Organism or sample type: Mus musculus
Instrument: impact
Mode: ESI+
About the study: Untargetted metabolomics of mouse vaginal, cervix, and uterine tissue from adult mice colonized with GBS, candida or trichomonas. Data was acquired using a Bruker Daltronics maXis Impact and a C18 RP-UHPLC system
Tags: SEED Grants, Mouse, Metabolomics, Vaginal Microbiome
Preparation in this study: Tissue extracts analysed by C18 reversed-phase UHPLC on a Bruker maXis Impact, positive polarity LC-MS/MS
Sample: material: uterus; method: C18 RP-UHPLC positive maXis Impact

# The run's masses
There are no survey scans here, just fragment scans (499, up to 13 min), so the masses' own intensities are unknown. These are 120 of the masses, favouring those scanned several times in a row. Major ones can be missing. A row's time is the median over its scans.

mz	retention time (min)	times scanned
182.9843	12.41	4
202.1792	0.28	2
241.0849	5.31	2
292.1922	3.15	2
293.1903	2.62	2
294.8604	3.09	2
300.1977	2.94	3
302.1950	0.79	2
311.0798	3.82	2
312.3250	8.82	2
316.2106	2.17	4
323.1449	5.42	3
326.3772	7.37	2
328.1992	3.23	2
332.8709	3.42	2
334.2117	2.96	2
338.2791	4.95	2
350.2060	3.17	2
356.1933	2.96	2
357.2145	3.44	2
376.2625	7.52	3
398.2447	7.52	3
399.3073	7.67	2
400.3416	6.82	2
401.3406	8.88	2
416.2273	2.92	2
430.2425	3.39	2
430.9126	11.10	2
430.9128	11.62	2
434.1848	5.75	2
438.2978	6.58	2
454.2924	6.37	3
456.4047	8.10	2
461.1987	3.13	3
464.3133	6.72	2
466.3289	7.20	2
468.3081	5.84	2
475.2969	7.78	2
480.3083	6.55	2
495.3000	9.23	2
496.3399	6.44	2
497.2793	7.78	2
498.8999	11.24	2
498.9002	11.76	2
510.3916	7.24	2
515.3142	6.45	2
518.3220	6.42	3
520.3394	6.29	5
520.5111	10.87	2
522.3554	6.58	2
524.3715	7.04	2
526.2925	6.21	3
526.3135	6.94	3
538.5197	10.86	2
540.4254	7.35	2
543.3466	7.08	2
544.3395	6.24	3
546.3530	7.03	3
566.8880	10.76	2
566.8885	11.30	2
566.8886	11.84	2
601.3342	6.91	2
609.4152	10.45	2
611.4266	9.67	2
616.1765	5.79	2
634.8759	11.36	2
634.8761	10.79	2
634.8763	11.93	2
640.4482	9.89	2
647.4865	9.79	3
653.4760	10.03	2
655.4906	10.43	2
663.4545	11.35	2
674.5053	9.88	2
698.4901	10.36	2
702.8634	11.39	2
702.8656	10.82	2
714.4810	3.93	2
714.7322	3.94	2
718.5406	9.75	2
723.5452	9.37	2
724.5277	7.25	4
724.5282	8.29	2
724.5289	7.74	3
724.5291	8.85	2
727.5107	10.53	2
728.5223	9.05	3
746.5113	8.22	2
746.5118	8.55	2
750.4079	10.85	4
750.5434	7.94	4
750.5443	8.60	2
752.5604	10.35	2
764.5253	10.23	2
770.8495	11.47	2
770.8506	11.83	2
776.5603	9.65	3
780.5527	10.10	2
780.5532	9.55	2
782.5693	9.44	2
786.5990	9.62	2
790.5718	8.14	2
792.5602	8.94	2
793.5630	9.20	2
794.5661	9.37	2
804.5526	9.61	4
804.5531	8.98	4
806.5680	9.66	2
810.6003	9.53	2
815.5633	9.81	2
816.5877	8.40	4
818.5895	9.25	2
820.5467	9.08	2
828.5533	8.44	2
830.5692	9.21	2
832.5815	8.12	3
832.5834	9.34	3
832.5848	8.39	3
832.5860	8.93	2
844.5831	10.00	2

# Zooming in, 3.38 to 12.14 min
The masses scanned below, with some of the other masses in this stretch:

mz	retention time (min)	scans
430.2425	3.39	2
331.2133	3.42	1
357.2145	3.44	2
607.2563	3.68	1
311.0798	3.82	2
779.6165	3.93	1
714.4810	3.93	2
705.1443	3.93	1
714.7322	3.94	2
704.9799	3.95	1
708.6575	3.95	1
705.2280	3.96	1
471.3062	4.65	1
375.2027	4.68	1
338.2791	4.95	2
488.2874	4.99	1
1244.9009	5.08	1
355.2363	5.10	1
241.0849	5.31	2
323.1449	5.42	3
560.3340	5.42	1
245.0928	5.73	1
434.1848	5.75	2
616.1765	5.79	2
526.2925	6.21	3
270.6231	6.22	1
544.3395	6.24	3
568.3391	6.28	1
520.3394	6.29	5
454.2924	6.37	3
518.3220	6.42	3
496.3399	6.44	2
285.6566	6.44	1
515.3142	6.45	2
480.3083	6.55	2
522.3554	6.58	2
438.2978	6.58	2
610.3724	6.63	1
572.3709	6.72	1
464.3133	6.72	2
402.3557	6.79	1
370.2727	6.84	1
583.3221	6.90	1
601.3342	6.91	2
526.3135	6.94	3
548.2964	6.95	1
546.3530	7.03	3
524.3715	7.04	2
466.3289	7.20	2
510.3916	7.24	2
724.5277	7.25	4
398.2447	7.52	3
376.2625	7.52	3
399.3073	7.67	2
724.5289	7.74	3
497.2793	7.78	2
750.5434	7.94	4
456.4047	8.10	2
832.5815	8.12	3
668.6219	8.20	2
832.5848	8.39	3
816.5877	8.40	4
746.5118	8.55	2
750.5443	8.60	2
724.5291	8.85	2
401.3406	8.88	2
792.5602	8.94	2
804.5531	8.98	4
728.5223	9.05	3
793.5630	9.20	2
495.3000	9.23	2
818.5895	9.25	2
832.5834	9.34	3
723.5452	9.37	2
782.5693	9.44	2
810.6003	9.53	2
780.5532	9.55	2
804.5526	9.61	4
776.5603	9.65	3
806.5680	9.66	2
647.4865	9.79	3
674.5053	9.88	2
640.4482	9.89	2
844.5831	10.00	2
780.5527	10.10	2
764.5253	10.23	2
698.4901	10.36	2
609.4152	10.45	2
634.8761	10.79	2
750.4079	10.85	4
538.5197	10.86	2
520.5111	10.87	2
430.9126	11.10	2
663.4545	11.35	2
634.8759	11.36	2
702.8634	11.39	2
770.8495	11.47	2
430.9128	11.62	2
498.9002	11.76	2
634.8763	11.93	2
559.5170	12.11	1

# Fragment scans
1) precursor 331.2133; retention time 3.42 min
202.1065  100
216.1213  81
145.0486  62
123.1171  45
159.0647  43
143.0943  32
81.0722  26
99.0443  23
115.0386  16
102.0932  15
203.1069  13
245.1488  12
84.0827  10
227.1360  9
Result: Low-mass fragments fit 123.1171 C9H15+, 115.0386 C5H7O3+.

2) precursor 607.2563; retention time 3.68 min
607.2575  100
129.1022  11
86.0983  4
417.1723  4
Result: Tentative composition C30H38F3N4O4S+. A better scan would help confirm this.
Possible structures for C30H37F3N4O4S [M+H]+ (probability): C=CS(=O)(=O)NCC1CCN(C(=O)c2ccc(C(CC3CCCNC3)C(=O)NCc3ccc(C(F)(F)F)cc3)cc2)C1, p=0.14; none of these, p=0.86
Annotated peaks: 129.1022 C6H13N2O+; 607.2575 C30H38F3N4O4S+ (precursor)

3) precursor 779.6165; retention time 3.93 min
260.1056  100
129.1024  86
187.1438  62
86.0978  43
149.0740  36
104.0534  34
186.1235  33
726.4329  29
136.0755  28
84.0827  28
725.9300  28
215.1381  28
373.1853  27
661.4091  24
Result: Unknown.

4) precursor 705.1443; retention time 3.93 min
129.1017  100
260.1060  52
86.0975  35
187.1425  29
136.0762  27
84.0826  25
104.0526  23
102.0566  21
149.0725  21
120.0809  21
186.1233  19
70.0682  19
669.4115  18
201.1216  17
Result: Low-mass fragments fit 136.0762 C8H10NO+, 120.0809 C8H10N+, 86.0975 C5H12N+. Commonly read as 136.0762 (tyrosine immonium), 120.0809 (phenylalanine immonium), 86.0975 (leucine or isoleucine immonium), though other structures fit.

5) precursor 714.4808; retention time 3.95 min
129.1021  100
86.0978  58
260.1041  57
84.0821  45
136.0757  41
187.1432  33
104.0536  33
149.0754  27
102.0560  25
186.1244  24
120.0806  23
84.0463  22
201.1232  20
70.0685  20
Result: Low-mass fragments fit 120.0806 C8H10N+, 102.0560 C4H8NO2+. Commonly read as 120.0806 (phenylalanine immonium), though other structures fit.

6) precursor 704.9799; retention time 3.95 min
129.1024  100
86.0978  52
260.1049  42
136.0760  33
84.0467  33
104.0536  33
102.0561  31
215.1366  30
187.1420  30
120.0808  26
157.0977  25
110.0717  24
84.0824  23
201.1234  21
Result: Low-mass fragments fit 120.0808 C8H10N+. Commonly read as 120.0808 (phenylalanine immonium), though other structures fit.

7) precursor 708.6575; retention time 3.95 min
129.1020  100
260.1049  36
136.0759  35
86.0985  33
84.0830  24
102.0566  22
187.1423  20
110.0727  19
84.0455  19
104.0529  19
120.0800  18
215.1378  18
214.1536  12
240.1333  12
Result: Low-mass fragments fit 84.0455 C4H6NO+. Commonly read as 84.0455 (glutamate or glutamine fragment), though other structures fit.

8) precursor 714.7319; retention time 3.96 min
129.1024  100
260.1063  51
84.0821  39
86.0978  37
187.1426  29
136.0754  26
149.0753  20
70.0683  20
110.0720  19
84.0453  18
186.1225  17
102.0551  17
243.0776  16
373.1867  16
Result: Low-mass fragments fit 102.0551 C4H8NO2+, 84.0453 C4H6NO+. Commonly read as 84.0453 (glutamate or glutamine fragment), though other structures fit.

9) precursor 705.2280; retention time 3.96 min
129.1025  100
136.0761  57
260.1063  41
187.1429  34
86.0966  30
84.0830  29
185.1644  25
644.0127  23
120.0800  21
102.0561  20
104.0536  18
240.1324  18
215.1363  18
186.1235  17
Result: Low-mass fragments fit 136.0761 C8H10NO+, 86.0966 C5H12N+. Commonly read as 136.0761 (tyrosine immonium), 86.0966 (leucine or isoleucine immonium), though other structures fit.

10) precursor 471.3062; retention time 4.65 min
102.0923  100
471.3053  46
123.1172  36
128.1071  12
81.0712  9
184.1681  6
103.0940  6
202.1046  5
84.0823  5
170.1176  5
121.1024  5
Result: Ion C24H43N2O7+, likely [M+H]+ of C24H42N2O7; structure open.
Annotated peaks: 102.0923 C5H12NO+; 123.1172 C9H15+; 128.1071 C7H14NO+; 170.1176 C9H16NO2+; 471.3053 C24H43N2O7+ (precursor)

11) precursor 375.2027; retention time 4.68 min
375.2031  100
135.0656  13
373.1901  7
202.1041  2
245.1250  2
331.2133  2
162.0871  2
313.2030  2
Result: Tentative composition C22H28N2NaO2+. This ion alone may not settle the call.
Annotated peaks: 245.1250 C12H18N2NaO2+; 331.2133 C21H28N2Na+ loss of CO2; 375.2031 C22H28N2NaO2+ (precursor)

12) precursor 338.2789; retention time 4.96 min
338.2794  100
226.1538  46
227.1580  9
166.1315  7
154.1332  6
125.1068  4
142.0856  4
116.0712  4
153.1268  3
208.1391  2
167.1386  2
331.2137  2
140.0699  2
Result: Tentative composition C19H36N3O2+.
Annotated peaks: 116.0712 C5H10NO2+; 125.1068 C7H13N2+; 140.0699 C7H10NO2+; 142.0856 C7H12NO2+; 153.1268 C10H17O+; 154.1332 C8H16N3+; 226.1538 C11H20N3O2+; 338.2794 C19H36N3O2+ (precursor)

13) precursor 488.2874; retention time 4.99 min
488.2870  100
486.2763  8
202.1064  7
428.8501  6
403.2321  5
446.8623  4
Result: Tentative composition C28H39N3NaO3+. A better scan would help confirm this.

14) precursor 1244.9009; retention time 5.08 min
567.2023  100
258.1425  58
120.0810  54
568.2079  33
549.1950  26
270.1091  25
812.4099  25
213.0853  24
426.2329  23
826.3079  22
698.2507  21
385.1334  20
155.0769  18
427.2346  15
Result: Low-mass fragments fit 120.0810 C8H10N+. Commonly read as 120.0810 (phenylalanine immonium), though other structures fit.

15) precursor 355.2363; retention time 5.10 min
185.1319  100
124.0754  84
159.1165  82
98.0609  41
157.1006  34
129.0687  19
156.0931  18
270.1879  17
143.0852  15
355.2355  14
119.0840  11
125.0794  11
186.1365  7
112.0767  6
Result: Tentative composition C22H31N2O2+.
Annotated peaks: 98.0609 C5H8NO+; 112.0767 C6H10NO+; 124.0754 C7H10NO+; 143.0852 C11H11+; 156.0931 C12H12+•; 157.1006 C12H13+; 159.1165 C12H15+; 185.1319 C14H17+; 355.2355 C22H31N2O2+ (precursor)

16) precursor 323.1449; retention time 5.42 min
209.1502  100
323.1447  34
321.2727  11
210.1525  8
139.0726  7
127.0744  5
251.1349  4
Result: Tentative composition C15H24NaO6+. A better scan would help confirm this.
Annotated peaks: 127.0744 C7H11O2+; 139.0726 C6H12NaO2+; 209.1502 C11H22NaO2+; 323.1447 C15H24NaO6+ (precursor)

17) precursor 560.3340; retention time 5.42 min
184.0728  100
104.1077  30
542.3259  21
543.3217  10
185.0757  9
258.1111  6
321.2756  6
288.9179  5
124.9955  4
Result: Ion C28H51NO8P+, likely [M+H]+ of C28H50NO8P; structure open. Class: Glycerophospholipids.
Annotated peaks: 104.1077 C5H14NO+; 542.3259 C28H49NO7P+ loss of H2O

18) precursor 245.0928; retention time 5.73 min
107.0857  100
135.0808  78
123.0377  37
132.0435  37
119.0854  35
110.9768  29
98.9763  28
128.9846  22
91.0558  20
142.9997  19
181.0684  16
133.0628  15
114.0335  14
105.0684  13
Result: Low-mass fragments fit 119.0854 C9H11+, 107.0857 C8H11+.

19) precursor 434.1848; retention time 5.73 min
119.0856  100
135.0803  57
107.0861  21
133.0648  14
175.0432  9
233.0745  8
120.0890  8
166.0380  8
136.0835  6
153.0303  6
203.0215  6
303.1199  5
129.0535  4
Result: Low-mass fragments fit 119.0856 C9H11+, 107.0861 C8H11+.

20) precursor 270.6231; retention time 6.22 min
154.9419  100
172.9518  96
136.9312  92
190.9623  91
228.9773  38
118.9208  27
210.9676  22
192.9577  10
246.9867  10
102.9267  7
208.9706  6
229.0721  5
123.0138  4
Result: Likely inorganic or metal-containing ion.

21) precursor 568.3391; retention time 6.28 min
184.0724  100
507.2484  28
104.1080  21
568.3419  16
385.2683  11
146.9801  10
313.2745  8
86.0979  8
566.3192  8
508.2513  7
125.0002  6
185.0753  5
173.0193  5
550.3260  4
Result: Likely the lipid LPC 22:6 (C30H50NO7P, [M+H]+).
Annotated peaks: 104.1080 C5H14NO+; 125.0002 C2H6O4P+; 313.2745 C19H37O3+; 550.3260 C30H49NO6P+ loss of H2O; 568.3419 C30H51NO7P+ (precursor)

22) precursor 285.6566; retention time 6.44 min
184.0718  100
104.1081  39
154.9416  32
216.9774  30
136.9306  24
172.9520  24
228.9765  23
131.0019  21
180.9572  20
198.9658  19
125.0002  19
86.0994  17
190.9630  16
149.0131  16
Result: Likely inorganic or metal-containing ion. A better scan would help confirm this.

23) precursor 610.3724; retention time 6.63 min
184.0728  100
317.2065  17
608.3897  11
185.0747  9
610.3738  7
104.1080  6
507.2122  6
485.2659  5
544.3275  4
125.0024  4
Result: Tentatively the lipid PC 21:1;O2 (C29H56NO10P, [M+H]+).
Annotated peaks: 104.1080 C5H14NO+; 544.3275 C24H51NO10P+ loss of C5H6; 610.3738 C29H57NO10P+ (precursor)

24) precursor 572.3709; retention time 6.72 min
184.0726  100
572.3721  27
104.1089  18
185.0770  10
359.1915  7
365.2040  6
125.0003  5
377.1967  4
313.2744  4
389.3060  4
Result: Tentatively the lipid LPC 22:4 (C30H54NO7P, [M+H]+).
Annotated peaks: 125.0003 C2H6O4P+; 313.2744 C19H37O3+; 389.3060 C25H41O3+

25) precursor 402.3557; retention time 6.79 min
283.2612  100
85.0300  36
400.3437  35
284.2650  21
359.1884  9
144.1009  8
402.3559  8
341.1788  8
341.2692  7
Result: Composition C23H48NO4+; not identified further. A better scan would help confirm this.

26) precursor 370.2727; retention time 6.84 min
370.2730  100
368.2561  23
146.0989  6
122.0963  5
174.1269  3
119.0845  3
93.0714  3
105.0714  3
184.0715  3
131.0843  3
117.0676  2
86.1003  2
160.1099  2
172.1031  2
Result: Tentative composition C24H36NO2+. A better scan would help confirm this.

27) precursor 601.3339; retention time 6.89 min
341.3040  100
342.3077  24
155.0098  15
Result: Likely the lipid LPI 18:0 (C27H53O12P, [M+H]+).
Annotated peaks: 155.0098 C3H8O5P+; 341.3040 C21H41O3+

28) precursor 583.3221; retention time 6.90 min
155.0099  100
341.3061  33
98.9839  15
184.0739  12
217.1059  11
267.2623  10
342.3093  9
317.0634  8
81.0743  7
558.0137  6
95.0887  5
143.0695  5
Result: Likely the lipid LPI 18:0 (C27H53O12P, [M+H-H2O]+).
Annotated peaks: 98.9839 H4O4P+; 143.0695 C7H11O3+; 155.0099 C3H8O5P+; 217.1059 C10H17O5+; 317.0634 C9H18O10P+; 341.3061 C21H41O3+

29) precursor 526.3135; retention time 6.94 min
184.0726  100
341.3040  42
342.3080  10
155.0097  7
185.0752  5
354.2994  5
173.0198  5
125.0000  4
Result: Tentatively the lipid LPS 18:0 (C24H48NO9P, [M+H]+).
Annotated peaks: 125.0000 C2H6O4P+; 155.0097 C3H8O5P+; 341.3040 C21H41O3+; 354.2994 C21H40NO3+

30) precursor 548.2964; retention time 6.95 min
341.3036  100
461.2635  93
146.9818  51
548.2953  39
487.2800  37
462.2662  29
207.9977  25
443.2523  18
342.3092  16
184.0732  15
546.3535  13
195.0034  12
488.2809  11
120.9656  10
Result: Appears at about the same time as scan 29, and the two masses fit one molecule, C24H48NO9P, as [M+H]+ there and [M+Na]+ here. Tentatively the lipid LPS 18:0 (C24H48NO9P, [M+Na]+).
Annotated peaks: 146.9818 C2H5NaO4P+; 195.0034 C3H9NaO6P+; 207.9977 C3H8NNaO6P+; 341.3036 C21H41O3+; 443.2523 C21H41NaO6P+; 487.2800 C23H45NaO7P+ loss of CH3NO2; 548.2953 C24H48NNaO9P+ (precursor)

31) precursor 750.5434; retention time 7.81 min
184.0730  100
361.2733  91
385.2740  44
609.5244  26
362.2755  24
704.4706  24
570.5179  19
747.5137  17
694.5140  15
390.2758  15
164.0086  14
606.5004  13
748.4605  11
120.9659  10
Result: Composition C43H77NO7P+; not identified further. Class: Glycerophospholipids.
Annotated peaks: 361.2733 C23H37O3+; 390.2758 C20H41NO4P+; 606.5004 C37H69NO3P+; 609.5244 C41H69O3+; 694.5140 C40H73NO6P+ loss of C3H4O

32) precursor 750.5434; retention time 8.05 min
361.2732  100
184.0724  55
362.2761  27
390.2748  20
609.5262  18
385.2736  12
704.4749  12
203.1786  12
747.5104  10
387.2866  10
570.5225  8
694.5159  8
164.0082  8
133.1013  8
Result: Composition C43H77NO7P+; not identified further. Class: Glycerophospholipids.
Annotated peaks: 133.1013 C10H13+; 203.1786 C15H23+; 361.2732 C23H37O3+; 390.2748 C20H41NO4P+; 570.5225 C38H68NO2+; 609.5262 C41H69O3+; 694.5159 C40H73NO6P+ loss of C3H4O; 704.4749 C41H69O7P+•

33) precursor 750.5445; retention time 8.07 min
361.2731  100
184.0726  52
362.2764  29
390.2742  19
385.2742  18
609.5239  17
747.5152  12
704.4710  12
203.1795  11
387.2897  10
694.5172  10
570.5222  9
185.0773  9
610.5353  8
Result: Composition C43H77NO7P+; not identified further. Class: Glycerophospholipids.
Annotated peaks: 203.1795 C15H23+; 361.2731 C23H37O3+; 387.2897 C25H39O3+; 390.2742 C24H38O4+•; 609.5239 C41H69O3+; 610.5353 C37H73NO3P+; 694.5172 C40H73NO6P+ loss of C3H4O

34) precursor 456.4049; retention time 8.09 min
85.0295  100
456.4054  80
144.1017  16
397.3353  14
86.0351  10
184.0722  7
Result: [M+H]+ of CAR 20:0, C27H53NO4 (rule-based lipid annotation).
Annotated peaks: 85.0295 C4H5O2+; 144.1017 C7H14NO2+; 456.4054 C27H54NO4+ (precursor)

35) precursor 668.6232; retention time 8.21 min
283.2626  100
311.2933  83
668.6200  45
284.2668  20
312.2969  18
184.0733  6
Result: Tentative composition C41H82NO5+.
Annotated peaks: 283.2626 C18H35O2+; 311.2933 C20H39O2+; 668.6200 C41H82NO5+ (precursor)

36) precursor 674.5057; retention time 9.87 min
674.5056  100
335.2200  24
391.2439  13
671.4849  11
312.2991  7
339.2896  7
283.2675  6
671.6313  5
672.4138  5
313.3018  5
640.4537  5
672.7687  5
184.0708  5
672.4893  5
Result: Tentative composition C39H70NaO7+. The selected precursor is its M+1 isotope peak.

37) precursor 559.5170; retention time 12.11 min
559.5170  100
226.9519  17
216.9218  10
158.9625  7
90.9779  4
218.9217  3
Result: Likely inorganic or metal-containing ion.

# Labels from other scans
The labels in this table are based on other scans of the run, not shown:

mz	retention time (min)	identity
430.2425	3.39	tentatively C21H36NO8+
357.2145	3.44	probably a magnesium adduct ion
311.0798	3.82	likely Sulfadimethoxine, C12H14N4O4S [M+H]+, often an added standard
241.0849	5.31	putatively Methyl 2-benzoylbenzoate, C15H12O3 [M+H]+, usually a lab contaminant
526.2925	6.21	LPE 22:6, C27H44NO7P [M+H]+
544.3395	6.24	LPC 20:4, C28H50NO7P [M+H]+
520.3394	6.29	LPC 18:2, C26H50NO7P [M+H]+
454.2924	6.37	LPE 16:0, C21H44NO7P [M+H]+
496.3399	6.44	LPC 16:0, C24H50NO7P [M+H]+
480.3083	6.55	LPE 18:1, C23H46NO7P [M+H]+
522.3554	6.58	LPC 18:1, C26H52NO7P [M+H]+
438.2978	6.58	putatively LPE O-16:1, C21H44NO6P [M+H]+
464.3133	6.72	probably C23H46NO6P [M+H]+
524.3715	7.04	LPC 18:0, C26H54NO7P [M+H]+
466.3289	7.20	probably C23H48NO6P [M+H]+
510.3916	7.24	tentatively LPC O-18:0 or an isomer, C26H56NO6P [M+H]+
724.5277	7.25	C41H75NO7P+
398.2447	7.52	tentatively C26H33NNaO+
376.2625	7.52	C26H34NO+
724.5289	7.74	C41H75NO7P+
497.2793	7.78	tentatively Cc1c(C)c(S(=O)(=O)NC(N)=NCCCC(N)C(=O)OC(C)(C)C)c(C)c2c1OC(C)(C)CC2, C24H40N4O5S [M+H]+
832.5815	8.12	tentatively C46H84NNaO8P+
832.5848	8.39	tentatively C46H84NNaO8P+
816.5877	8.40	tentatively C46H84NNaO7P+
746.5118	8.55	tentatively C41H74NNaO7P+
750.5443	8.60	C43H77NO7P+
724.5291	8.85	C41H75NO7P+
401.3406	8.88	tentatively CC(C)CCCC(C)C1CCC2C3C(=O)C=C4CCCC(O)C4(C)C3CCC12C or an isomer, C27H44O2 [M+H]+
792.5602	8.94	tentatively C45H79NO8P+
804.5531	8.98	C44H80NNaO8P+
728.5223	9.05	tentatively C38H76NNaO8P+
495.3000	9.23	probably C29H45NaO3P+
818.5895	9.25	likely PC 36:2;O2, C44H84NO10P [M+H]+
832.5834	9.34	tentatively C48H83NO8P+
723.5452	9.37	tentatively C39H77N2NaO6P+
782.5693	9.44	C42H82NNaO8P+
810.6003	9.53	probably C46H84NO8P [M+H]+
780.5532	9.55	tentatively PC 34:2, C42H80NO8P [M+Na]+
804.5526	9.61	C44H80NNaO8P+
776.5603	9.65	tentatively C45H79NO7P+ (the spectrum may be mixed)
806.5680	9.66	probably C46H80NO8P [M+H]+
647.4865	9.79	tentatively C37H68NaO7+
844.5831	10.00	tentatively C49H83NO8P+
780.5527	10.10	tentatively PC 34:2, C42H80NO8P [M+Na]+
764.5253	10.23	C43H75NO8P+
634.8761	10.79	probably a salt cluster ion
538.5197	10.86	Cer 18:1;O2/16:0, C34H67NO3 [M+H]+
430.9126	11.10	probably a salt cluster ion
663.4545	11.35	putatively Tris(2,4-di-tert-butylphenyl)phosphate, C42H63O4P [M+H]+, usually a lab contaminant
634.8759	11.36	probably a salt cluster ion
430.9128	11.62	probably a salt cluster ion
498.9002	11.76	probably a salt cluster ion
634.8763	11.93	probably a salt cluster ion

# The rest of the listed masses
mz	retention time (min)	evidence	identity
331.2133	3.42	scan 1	no label
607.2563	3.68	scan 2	tentatively C30H38F3N4O4S+
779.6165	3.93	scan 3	no label
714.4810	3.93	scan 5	no label
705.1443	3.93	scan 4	no label
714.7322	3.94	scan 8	no label
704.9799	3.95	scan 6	no label
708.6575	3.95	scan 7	no label
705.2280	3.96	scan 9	no label
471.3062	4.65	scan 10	probably C24H42N2O7 [M+H]+
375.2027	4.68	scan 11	tentatively C22H28N2NaO2+
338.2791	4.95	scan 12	tentatively C19H36N3O2+
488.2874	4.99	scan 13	tentatively C28H39N3NaO3+
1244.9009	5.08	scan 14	no label
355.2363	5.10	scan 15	tentatively C22H31N2O2+
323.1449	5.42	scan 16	tentatively C15H24NaO6+
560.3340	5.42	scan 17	probably C28H50NO8P [M+H]+
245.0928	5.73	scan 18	no label
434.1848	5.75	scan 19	no label
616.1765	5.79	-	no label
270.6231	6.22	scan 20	probably an inorganic or metal-containing ion
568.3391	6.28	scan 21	likely LPC 22:6, C30H50NO7P [M+H]+
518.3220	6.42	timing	probably [M+Na]+ of the molecule that gives 496.3399 (LPC 16:0)
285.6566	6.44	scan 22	probably an inorganic or metal-containing ion
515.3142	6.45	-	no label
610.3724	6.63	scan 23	tentatively PC 21:1;O2, C29H56NO10P [M+H]+
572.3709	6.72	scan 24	tentatively LPC 22:4, C30H54NO7P [M+H]+
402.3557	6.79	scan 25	probably C23H48NO4+
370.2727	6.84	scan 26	tentatively C24H36NO2+
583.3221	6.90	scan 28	likely LPI 18:0, C27H53O12P [M+H-H2O]+
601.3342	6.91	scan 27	likely LPI 18:0, C27H53O12P [M+H]+
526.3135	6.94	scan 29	tentatively LPS 18:0, C24H48NO9P [M+H]+
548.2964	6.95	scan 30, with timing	probably [M+Na]+ of the molecule that gives 526.3135 (tentatively LPS 18:0)
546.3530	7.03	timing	probably [M+Na]+ of the molecule that gives 524.3715 (LPC 18:0)
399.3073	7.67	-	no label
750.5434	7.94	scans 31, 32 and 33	C43H77NO7P+
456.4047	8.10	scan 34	CAR 20:0, C27H53NO4 [M+H]+
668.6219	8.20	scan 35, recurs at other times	tentatively C41H82NO5+ (perhaps background, or a peak's tail)
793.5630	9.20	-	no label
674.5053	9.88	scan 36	perhaps an isotope peak of C39H70NaO7+
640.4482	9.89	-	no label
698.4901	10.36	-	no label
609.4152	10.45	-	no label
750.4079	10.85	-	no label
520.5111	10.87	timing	probably [M+H-H2O]+ of the molecule that gives 538.5197 (Cer 18:1;O2/16:0)
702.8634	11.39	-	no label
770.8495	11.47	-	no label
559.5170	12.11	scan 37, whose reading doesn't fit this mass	no label

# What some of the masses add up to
- At 6.44 min, 2 masses probably come from one molecule, LPC 16:0 (C24H50NO7P): 496.3399 [M+H]+ and 518.3220 [M+Na]+.
- At 6.94 min, 2 masses probably come from one molecule, tentatively LPS 18:0 (C24H48NO9P): 526.3135 [M+H]+ and 548.2964 [M+Na]+.
- At 7.04 min, 2 masses probably come from one molecule, LPC 18:0 (C26H54NO7P): 524.3715 [M+H]+ and 546.3530 [M+Na]+.
- At 10.86 min, 2 masses probably come from one molecule, Cer 18:1;O2/16:0 (C34H67NO3): 538.5197 [M+H]+ and 520.5111 [M+H-H2O]+.